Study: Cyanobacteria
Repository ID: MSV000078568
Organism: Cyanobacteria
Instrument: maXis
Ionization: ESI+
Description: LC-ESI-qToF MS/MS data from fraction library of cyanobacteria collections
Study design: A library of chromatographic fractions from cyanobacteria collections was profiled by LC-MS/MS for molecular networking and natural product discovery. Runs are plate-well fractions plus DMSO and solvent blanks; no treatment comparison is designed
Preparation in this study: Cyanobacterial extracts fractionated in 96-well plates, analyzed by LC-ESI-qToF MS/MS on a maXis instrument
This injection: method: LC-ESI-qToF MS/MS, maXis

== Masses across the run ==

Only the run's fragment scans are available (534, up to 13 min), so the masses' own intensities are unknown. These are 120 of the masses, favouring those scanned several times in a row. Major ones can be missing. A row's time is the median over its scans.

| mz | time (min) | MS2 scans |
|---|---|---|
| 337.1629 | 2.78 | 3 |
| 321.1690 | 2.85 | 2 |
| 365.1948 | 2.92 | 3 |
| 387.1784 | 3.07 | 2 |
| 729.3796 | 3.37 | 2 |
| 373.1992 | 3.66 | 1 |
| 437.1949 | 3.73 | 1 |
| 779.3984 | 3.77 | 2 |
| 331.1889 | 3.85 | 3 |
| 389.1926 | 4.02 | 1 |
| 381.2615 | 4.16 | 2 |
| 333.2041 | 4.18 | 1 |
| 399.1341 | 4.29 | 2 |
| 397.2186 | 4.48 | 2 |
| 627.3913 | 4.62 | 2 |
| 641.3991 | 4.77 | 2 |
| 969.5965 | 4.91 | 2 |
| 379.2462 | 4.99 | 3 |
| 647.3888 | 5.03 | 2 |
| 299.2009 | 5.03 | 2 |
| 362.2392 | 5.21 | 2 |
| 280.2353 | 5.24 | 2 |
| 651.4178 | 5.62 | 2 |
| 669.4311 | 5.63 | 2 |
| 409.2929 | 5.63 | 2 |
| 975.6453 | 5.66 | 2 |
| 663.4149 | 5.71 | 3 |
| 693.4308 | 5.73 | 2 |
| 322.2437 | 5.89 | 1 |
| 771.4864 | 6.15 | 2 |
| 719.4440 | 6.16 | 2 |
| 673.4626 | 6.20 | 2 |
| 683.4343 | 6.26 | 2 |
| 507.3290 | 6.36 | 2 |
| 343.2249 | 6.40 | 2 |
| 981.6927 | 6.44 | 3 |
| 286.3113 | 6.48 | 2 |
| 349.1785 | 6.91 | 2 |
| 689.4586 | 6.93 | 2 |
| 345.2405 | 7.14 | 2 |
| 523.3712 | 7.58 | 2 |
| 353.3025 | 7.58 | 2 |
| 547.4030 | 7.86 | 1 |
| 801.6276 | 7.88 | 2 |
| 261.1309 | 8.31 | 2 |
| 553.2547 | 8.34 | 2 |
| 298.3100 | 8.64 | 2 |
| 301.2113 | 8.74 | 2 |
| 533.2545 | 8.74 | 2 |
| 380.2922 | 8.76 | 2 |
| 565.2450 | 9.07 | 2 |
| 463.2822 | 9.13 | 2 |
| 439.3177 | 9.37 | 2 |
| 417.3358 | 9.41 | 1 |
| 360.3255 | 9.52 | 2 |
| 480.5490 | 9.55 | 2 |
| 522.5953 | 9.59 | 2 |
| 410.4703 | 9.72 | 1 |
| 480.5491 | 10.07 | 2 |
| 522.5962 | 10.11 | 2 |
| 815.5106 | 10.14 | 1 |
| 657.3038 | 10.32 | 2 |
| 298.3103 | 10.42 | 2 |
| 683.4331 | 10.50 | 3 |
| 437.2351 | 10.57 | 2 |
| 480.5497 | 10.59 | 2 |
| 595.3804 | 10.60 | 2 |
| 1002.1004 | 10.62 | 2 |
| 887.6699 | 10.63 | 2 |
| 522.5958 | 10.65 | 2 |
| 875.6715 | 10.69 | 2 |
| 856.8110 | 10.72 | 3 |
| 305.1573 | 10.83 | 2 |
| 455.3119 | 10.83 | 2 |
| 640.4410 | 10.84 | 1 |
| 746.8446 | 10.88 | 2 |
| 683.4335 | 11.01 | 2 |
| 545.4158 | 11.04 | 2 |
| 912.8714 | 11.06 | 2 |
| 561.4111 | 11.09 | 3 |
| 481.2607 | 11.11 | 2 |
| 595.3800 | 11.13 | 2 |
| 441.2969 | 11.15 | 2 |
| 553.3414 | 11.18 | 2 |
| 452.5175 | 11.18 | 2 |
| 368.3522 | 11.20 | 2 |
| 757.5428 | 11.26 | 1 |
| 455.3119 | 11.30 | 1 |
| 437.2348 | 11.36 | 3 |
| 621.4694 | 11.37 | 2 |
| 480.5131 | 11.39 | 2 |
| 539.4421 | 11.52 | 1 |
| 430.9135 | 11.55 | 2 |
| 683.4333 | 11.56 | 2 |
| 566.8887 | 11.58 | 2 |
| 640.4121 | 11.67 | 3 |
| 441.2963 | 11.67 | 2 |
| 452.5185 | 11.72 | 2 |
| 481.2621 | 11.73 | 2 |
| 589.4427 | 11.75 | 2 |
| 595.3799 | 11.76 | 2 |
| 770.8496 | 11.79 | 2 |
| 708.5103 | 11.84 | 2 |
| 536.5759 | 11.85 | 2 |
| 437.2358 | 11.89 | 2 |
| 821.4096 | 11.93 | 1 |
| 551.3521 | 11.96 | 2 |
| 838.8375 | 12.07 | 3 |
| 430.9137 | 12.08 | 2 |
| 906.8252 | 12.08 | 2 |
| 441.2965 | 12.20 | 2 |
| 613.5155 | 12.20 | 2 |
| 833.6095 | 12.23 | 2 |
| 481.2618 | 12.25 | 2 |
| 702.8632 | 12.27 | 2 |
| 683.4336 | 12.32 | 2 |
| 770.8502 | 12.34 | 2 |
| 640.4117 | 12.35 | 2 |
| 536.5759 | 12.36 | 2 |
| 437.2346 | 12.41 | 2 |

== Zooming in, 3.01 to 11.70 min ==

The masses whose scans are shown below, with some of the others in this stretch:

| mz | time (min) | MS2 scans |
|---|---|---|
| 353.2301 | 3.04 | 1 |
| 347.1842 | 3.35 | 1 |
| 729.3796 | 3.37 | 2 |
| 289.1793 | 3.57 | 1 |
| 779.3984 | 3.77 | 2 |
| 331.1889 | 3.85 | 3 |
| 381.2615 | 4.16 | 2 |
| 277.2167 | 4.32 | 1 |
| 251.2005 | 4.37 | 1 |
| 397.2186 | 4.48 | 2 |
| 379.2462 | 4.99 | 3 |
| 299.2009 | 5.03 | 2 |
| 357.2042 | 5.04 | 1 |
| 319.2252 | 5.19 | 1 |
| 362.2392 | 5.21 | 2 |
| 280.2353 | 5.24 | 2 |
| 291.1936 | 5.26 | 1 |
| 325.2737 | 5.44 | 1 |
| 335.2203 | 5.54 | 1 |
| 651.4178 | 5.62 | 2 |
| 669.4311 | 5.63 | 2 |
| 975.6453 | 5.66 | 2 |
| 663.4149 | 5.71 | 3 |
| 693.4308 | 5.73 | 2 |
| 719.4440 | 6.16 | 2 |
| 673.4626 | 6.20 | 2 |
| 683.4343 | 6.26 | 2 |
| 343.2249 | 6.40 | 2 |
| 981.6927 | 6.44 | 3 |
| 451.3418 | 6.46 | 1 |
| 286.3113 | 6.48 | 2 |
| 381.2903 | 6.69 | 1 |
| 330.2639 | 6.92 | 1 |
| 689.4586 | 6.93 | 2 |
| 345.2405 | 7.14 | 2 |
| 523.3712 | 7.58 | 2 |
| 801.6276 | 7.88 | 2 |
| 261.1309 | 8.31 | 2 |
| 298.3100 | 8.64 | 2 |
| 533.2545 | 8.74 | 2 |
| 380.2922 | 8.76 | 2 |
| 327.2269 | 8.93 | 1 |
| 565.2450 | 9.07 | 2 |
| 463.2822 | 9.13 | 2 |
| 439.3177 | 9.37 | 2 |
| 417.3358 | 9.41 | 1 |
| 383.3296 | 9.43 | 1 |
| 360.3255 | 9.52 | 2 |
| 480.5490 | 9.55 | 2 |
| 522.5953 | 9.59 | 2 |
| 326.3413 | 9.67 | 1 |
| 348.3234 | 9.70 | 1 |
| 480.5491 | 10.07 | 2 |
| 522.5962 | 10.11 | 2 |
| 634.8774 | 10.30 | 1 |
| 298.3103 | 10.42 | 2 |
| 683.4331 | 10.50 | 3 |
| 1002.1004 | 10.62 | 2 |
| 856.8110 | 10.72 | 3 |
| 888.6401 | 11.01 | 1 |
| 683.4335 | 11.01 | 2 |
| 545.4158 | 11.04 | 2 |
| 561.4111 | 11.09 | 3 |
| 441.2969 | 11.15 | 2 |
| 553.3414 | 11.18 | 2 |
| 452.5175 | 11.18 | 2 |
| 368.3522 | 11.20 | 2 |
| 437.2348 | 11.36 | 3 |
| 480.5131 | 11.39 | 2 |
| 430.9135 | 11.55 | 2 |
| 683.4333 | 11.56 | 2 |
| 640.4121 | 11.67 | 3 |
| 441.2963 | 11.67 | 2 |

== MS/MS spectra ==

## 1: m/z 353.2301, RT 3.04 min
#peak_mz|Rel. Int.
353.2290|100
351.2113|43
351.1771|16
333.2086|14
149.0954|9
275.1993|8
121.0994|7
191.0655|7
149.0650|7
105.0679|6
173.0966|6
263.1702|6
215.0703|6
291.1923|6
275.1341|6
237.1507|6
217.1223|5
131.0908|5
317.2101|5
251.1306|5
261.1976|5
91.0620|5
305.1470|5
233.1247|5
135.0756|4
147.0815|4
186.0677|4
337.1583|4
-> Tentative composition C18H34NaO5+. This spectrum alone may not be enough to confirm it.

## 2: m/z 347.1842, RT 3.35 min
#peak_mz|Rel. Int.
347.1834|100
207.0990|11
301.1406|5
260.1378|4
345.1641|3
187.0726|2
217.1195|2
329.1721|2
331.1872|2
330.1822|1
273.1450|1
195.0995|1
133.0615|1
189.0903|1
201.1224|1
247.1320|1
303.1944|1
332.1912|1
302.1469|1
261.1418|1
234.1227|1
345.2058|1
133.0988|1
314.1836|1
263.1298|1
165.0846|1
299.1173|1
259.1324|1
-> Tentative composition C20H27O5+. A better scan would help confirm this. (p = 0.70).
Annotated peaks: 347.1834: precursor; 329.1721: C20H25O4+ (H2O lost); 303.1944: C19H27O3+ (CO2 lost); 301.1406: C18H21O4+ (C2H6O lost); 263.1298: C15H19O4+ (C5H8O lost); 259.1324: C16H19O3+ (C4H8O2 lost); 247.1320: C15H19O3+ (C5H8O2 lost); 207.0990: C12H15O3+ (C8H12O2 lost); 195.0995: C11H15O3+ (C9H12O2 lost); 189.0903: C12H13O2+ (C8H14O3 lost)

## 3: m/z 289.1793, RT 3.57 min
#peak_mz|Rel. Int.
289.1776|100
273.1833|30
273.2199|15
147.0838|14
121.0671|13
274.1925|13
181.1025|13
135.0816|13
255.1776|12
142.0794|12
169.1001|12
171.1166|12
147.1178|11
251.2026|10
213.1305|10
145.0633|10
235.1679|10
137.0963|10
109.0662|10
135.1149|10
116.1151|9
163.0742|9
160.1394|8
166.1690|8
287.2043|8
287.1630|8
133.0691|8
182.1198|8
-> Tentative composition C18H25O3+.

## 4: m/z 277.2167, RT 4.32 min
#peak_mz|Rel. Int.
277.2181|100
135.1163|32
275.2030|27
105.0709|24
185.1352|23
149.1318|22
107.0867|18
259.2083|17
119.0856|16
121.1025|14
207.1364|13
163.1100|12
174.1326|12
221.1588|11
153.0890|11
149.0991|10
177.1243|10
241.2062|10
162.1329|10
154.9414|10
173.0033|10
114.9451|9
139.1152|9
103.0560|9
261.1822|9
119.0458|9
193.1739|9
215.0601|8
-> Tentative composition C18H29O2+.

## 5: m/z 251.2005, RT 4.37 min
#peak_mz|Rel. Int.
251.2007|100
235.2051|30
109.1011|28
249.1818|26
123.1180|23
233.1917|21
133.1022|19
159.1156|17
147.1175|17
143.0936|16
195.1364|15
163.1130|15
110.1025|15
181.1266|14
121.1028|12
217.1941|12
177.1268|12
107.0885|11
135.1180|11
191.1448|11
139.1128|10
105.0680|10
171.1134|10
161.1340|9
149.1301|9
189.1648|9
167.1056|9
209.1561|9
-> Composition C16H27O2+; not identified further. (p = 0.98).
Annotated peaks: 251.2007: precursor; 233.1917: C16H25O+ (H2O lost); 195.1364: C12H19O2+ (C4H8 lost); 191.1448: C13H19O+ (C3H8O lost); 189.1648: C14H21+ (C2H6O2 lost); 177.1268: C12H17O+ (C4H10O lost); 167.1056: C10H15O2+ (C6H12 lost); 163.1130: C11H15O+ (C5H12O lost); 161.1340: C12H17+ (C4H10O2 lost); 147.1175: C11H15+ (C5H12O2 lost); 139.1128: C9H15O+ (C7H12O lost); 135.1180: C10H15+ (C6H12O2 lost); 133.1022: C10H13+ (C6H14O2 lost); 123.1180: C9H15+ (C7H12O2 lost); 121.1028: C9H13+ (C7H14O2 lost); 109.1011: C8H13+ (C8H14O2 lost); 105.0680: C8H9+ (C8H18O2 lost)

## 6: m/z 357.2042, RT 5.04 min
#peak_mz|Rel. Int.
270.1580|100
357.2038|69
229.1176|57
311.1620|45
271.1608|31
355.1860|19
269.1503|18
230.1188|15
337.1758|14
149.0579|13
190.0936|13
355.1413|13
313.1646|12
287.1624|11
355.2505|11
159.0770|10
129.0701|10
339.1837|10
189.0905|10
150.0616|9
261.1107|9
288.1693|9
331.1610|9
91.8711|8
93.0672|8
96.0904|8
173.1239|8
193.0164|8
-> Tentative composition C20H30NaO4+. A better scan would help confirm this. (p = 0.71).
Annotated peaks: 357.2038: precursor; 311.1620: C18H24NaO3+ (C2H6O lost); 229.1176: C13H18NaO2+ (C7H12O2 lost); 159.0770: C9H12NaO+ (C11H18O3 lost); 129.0701: C10H9+

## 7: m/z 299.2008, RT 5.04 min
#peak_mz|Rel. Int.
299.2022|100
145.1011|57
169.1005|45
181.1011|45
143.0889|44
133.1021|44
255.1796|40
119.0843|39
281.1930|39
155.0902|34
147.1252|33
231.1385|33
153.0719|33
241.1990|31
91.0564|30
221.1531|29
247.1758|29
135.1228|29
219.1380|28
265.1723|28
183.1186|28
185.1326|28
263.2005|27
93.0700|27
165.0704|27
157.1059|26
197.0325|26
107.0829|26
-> Tentative composition C20H27O2+. Much of the strong signal is not assigned to this ion.

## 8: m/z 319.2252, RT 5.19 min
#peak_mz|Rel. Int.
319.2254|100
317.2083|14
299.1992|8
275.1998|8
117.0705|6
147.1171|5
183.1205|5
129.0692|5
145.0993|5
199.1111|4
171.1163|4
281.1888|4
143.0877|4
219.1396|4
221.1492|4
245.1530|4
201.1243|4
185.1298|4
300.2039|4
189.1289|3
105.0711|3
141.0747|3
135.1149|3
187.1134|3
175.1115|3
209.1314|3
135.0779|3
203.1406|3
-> Tentative composition C20H31O3+. (p = 0.80).
Annotated peaks: 319.2254: precursor; 275.1998: C18H27O2+ (C2H4O lost); 245.1530: C16H21O2+ (C4H10O lost); 219.1396: C14H19O2+ (C6H12O lost); 203.1406: C14H19O+ (C6H12O2 lost); 189.1289: C13H17O+ (C7H14O2 lost); 187.1134: C13H15O+ (C7H16O2 lost); 175.1115: C12H15O+ (C8H16O2 lost); 171.1163: C13H15+ (C7H16O3 lost); 147.1171: C11H15+ (C9H16O3 lost); 145.0993: C11H13+ (C9H18O3 lost); 135.1149: C10H15+ (C10H16O3 lost); 129.0692: C10H9+ (C10H22O3 lost); 117.0705: C9H9+; 105.0711: C8H9+

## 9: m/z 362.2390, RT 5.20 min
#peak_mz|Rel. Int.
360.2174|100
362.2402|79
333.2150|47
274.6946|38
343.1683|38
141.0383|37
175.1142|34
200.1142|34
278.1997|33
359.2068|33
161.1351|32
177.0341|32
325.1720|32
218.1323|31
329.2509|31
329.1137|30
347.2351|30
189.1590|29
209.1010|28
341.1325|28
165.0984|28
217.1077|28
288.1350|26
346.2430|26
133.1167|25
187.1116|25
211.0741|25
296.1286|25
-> Tentative composition C20H34NaO4+. What was isolated is the M+1 isotope of that ion.

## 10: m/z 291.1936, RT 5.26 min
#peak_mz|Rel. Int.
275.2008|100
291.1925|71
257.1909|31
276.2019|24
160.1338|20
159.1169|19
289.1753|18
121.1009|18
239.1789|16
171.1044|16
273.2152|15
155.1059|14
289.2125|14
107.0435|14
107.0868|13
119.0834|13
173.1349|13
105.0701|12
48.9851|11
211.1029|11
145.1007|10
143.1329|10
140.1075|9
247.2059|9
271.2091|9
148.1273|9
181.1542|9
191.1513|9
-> Tentative composition C16H28NaO3+. This ion alone may not settle the call.

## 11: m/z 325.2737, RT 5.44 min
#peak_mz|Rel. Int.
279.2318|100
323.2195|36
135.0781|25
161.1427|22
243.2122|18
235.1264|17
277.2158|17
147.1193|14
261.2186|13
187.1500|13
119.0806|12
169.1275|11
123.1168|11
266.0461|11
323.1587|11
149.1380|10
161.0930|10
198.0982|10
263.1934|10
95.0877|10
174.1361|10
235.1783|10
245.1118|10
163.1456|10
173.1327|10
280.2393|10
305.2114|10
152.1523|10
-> Tentative composition C20H37O3+. Much of the strong signal is not assigned to this ion.

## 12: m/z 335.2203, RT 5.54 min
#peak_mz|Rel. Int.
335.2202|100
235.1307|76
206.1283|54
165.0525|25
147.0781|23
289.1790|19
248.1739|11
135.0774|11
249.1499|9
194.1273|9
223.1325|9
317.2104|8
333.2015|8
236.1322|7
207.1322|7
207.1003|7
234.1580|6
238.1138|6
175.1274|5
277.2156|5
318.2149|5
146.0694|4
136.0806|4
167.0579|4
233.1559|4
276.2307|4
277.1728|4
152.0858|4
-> Likely formula C18H32O4 ([M+Na]+, ion C18H32NaO4+). A better scan would help confirm this. (p = 0.70).
Annotated peaks: 335.2202: precursor; 317.2104: C18H30NaO3+ (H2O lost); 289.1790: C16H26NaO3+ (C2H6O lost); 235.1307: C12H20NaO3+ (C6H12O lost); 233.1559: C15H21O2+; 207.1003: C10H16NaO3+ (C8H16O lost); 165.0525: C7H10NaO3+ (C11H22O lost); 147.0781: C8H12NaO+ (C10H20O3 lost); 135.0774: C7H12NaO+

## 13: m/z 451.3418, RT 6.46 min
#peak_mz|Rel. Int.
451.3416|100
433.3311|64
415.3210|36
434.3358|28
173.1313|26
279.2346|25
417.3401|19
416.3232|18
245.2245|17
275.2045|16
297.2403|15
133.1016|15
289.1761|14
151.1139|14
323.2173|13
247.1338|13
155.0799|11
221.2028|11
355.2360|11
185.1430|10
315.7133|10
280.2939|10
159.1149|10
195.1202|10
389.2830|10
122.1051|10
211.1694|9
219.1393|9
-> Tentative composition C27H47O5+. (p = 0.59).
Structure candidates, most likely first: Herbasterol, CC(C)CCCC(C)C1CCC(C2CC(O)C3CC(O)C(O)CC3(CO)C2=O)C1(C)CCO as [M+H-H2O]+ 9%; COCCOC(=O)CCC(C)C1CCC2C3C(O)CC4CC(O)CCC4(C)C3CCC12C as [M+H]+ 4%; COCCOC(=O)CCC(C)C1CCC2C3CCC4CC(O)CCC4(C)C3CC(O)C12C as [M+H]+ 3%; not listed 84%
Annotated peaks: 451.3416: precursor; 433.3311: C27H45O4+ (H2O lost); 415.3210: C27H43O3+ (2 H2O lost); 297.2403: C18H33O3+ (C9H14O2 lost); 279.2346: C18H31O2+ (C9H16O3 lost); 247.1338: C15H19O3+; 245.2245: C18H29+; 219.1393: C14H19O2+; 211.1694: C13H23O2+; 173.1313: C13H17+; 159.1149: C12H15+; 133.1016: C10H13+

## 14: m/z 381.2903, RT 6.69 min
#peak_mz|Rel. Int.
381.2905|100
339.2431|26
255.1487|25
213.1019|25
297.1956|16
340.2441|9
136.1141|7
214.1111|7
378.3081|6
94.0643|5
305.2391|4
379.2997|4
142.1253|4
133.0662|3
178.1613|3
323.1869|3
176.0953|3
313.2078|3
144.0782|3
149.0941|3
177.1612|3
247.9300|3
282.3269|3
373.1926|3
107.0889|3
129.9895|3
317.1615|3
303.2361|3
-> Tentative composition C25H37N2O+. (p = 0.54).
Annotated peaks: 381.2905: precursor; 339.2431: C22H31N2O+ (C3H6 lost); 297.1956: C19H25N2O+ (C6H12 lost); 255.1487: C16H19N2O+ (C9H18 lost); 213.1019: C13H13N2O+ (C12H24 lost); 133.0662: C9H9O+; 94.0643: C6H8N+

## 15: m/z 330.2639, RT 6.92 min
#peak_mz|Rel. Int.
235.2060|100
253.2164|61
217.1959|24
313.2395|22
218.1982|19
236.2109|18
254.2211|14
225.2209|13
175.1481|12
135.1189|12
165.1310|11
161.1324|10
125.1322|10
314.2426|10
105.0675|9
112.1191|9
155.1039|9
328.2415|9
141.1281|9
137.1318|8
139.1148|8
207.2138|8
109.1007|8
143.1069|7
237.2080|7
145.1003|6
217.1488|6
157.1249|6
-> Tentative composition C18H36NO4+. (p = 0.89).
Structure candidates for C18H32O4 [M+NH4]+, most likely first: CCCCCCCCCCC(OC(C)=O)C1CCCC(=O)O1 15%; CC(=O)OCCC1C(C)(O)CCC2C(C)(CO)CCCC12C 9%; not listed 76%
Annotated peaks: 313.2395: C18H33O4+ (NH3 lost); 253.2164: C16H29O2+ (C2H7NO2 lost); 235.2060: C16H27O+; 225.2209: C15H29O+ (C3H7NO3 lost); 217.1959: C16H25+; 175.1481: C13H19+; 161.1324: C12H17+; 145.1003: C11H13+; 143.1069: C8H15O2+ (C10H21NO2 lost); 141.1281: C9H17O+ (C9H19NO3 lost); 137.1318: C10H17+ (C8H19NO4 lost); 125.1322: C9H17+; 109.1007: C8H13+

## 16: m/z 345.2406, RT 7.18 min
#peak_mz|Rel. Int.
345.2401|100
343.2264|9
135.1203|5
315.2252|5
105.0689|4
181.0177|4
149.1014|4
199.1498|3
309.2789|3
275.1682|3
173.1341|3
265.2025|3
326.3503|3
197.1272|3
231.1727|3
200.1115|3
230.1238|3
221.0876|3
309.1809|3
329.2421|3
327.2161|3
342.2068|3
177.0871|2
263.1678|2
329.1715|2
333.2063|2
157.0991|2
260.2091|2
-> Tentative composition C22H33O3+. A better scan would help confirm this.

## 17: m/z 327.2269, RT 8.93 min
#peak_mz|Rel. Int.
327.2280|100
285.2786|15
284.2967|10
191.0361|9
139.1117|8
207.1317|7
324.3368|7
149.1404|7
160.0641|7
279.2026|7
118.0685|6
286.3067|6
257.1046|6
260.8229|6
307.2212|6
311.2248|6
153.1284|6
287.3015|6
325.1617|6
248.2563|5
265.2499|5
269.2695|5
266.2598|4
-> Tentative composition C20H32NaO2+. This ion alone may not settle the call.

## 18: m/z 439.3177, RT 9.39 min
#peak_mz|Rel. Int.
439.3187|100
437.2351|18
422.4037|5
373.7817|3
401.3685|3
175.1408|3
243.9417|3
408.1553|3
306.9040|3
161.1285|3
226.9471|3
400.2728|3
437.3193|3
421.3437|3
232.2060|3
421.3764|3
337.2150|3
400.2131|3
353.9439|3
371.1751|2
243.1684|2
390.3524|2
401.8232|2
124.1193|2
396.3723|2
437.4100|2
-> Tentative composition C27H44NaO3+. This ion alone may not settle the call.

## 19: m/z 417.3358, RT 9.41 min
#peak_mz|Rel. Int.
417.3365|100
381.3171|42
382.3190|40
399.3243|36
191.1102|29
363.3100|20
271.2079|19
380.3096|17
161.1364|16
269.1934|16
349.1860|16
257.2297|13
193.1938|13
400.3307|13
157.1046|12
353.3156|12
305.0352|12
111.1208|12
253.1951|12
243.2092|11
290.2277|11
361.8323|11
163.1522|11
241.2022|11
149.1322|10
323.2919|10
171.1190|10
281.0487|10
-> Tentative composition C27H45O3+.

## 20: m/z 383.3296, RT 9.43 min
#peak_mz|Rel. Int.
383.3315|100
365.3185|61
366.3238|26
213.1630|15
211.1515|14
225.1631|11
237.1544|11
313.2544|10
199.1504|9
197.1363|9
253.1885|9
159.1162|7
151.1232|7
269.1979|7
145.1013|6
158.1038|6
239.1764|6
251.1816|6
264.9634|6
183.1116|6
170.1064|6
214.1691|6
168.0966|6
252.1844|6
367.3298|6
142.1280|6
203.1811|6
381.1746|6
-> Tentative composition C27H43O+. (p = 0.90). Likely class: Steroids and steroid derivatives.
Annotated peaks: 383.3315: precursor; 365.3185: C27H41+ (H2O lost); 313.2544: C22H33O+ (C5H10 lost); 225.1631: C17H21+ (C10H22O lost); 213.1630: C16H21+ (C11H22O lost); 203.1811: C15H23+ (C12H20O lost); 159.1162: C12H15+; 145.1013: C11H13+

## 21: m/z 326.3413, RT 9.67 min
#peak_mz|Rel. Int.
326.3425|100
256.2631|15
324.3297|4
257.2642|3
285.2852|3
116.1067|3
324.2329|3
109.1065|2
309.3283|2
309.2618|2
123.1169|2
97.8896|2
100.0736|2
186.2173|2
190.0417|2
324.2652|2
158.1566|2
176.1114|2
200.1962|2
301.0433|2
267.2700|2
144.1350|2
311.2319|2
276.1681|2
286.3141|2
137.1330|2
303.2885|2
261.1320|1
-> [M+H]+ of C21H43NO; a weak lead is amylamine-C16:0, CCCCCCCCCCCCCCCC(=O)NCCCCC or something close to it.

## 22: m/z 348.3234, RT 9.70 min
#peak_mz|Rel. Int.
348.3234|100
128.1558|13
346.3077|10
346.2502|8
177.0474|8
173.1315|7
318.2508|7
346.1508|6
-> Appears at about the same time as scan 21, and the two masses fit one molecule, C21H43NO, as [M+H]+ there and [M+Na]+ here. That would make the ion C21H43NNaO+.

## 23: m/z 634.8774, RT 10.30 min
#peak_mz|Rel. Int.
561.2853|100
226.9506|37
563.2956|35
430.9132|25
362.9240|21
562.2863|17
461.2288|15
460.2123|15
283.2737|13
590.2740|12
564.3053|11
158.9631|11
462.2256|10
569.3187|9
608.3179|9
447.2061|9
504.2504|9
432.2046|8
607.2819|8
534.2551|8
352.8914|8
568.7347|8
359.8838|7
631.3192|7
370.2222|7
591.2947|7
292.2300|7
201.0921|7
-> Likely salt cluster ion. A better scan would help confirm this. (p = 0.76)

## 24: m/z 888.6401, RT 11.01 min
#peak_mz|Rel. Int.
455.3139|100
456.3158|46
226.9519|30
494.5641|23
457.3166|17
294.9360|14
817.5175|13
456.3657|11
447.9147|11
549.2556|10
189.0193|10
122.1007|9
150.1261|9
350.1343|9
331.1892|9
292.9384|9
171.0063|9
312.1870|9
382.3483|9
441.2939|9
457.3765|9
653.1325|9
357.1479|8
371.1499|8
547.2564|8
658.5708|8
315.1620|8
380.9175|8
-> Tentative composition C54H88NaO8+. What was isolated is the M+1 isotope of that ion. (p = 0.63)

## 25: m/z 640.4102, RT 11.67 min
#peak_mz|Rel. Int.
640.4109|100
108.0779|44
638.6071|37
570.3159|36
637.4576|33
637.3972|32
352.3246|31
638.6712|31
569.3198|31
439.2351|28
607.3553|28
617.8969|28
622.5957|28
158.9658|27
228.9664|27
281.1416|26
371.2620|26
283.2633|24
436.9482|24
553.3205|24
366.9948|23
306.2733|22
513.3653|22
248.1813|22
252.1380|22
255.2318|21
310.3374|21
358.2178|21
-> Tentative composition C33H60NaO10+. What was isolated is the M+1 isotope of that ion.

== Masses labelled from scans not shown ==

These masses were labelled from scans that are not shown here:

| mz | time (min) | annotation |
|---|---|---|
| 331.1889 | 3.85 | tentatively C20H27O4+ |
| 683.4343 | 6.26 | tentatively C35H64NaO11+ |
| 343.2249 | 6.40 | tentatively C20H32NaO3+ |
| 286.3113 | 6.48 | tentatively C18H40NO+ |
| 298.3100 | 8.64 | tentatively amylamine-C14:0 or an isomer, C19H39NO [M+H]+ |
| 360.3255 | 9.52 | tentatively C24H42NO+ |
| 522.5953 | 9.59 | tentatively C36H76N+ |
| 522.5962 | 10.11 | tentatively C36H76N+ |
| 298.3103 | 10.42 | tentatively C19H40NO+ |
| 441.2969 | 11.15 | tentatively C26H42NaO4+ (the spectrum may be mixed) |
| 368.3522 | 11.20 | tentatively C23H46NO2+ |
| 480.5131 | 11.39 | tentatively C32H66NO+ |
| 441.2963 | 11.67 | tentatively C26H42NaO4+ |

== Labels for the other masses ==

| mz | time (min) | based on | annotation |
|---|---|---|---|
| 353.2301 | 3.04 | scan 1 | tentatively C18H34NaO5+ |
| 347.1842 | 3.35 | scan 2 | tentatively C20H27O5+ |
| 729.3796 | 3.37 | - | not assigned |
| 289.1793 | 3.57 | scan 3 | tentatively C18H25O3+ |
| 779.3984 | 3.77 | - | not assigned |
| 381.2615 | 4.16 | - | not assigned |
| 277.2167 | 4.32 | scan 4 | tentatively C18H29O2+ |
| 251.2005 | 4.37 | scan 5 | C16H27O2+ |
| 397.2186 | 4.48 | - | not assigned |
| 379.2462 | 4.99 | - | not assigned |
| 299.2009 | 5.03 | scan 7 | tentatively C20H27O2+ (the spectrum may be mixed) |
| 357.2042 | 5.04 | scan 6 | tentatively C20H30NaO4+ |
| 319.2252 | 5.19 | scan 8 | tentatively C20H31O3+ |
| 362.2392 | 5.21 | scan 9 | perhaps an isotope peak of C20H34NaO4+ |
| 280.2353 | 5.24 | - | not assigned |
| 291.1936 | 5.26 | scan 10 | tentatively C16H28NaO3+ |
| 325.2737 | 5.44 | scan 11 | tentatively C20H37O3+ (the spectrum may be mixed) |
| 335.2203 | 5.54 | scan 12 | probably C18H32O4 [M+Na]+ |
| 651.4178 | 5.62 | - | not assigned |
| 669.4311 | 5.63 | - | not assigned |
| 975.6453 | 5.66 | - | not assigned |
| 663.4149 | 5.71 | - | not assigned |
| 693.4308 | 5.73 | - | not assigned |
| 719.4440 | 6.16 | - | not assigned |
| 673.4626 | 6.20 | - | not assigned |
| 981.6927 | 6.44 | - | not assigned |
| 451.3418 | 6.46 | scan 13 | tentatively C27H47O5+ |
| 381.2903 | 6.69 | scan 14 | tentatively C25H37N2O+ |
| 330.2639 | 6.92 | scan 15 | tentatively C18H36NO4+ |
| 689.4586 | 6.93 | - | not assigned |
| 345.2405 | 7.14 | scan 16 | tentatively C22H33O3+ |
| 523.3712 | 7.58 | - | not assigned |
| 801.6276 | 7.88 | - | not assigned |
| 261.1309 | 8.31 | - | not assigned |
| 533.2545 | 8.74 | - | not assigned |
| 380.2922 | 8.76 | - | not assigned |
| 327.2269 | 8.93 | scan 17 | tentatively C20H32NaO2+ |
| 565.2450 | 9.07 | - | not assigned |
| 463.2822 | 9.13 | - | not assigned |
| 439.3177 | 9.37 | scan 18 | tentatively C27H44NaO3+ |
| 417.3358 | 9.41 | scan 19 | tentatively C27H45O3+ |
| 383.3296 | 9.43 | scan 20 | tentatively C27H43O+ |
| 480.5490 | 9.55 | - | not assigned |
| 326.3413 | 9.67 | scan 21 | tentatively amylamine-C16:0 or an isomer, C21H43NO [M+H]+, usually a lab contaminant |
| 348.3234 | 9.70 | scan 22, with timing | probably [M+Na]+ of the molecule that gives 326.3413 (tentatively amylamine-C16:0 or an isomer), usually a lab contaminant |
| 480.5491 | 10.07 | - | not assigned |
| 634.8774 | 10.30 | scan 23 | probably a salt cluster ion |
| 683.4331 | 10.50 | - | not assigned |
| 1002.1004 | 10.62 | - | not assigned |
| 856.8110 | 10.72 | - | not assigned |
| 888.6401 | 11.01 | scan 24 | perhaps an isotope peak of C54H88NaO8+ |
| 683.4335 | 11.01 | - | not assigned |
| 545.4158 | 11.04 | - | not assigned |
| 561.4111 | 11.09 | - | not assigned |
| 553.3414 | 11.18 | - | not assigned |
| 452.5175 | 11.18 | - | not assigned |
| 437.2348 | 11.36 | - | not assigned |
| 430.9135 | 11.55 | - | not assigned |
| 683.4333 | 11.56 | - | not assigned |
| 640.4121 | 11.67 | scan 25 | perhaps an isotope peak of C33H60NaO10+ |

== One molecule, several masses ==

- At 9.67 min, 2 masses probably come from one molecule, tentatively amylamine-C16:0 or an isomer (C21H43NO), usually a lab contaminant: 326.3413 [M+H]+ and 348.3234 [M+Na]+.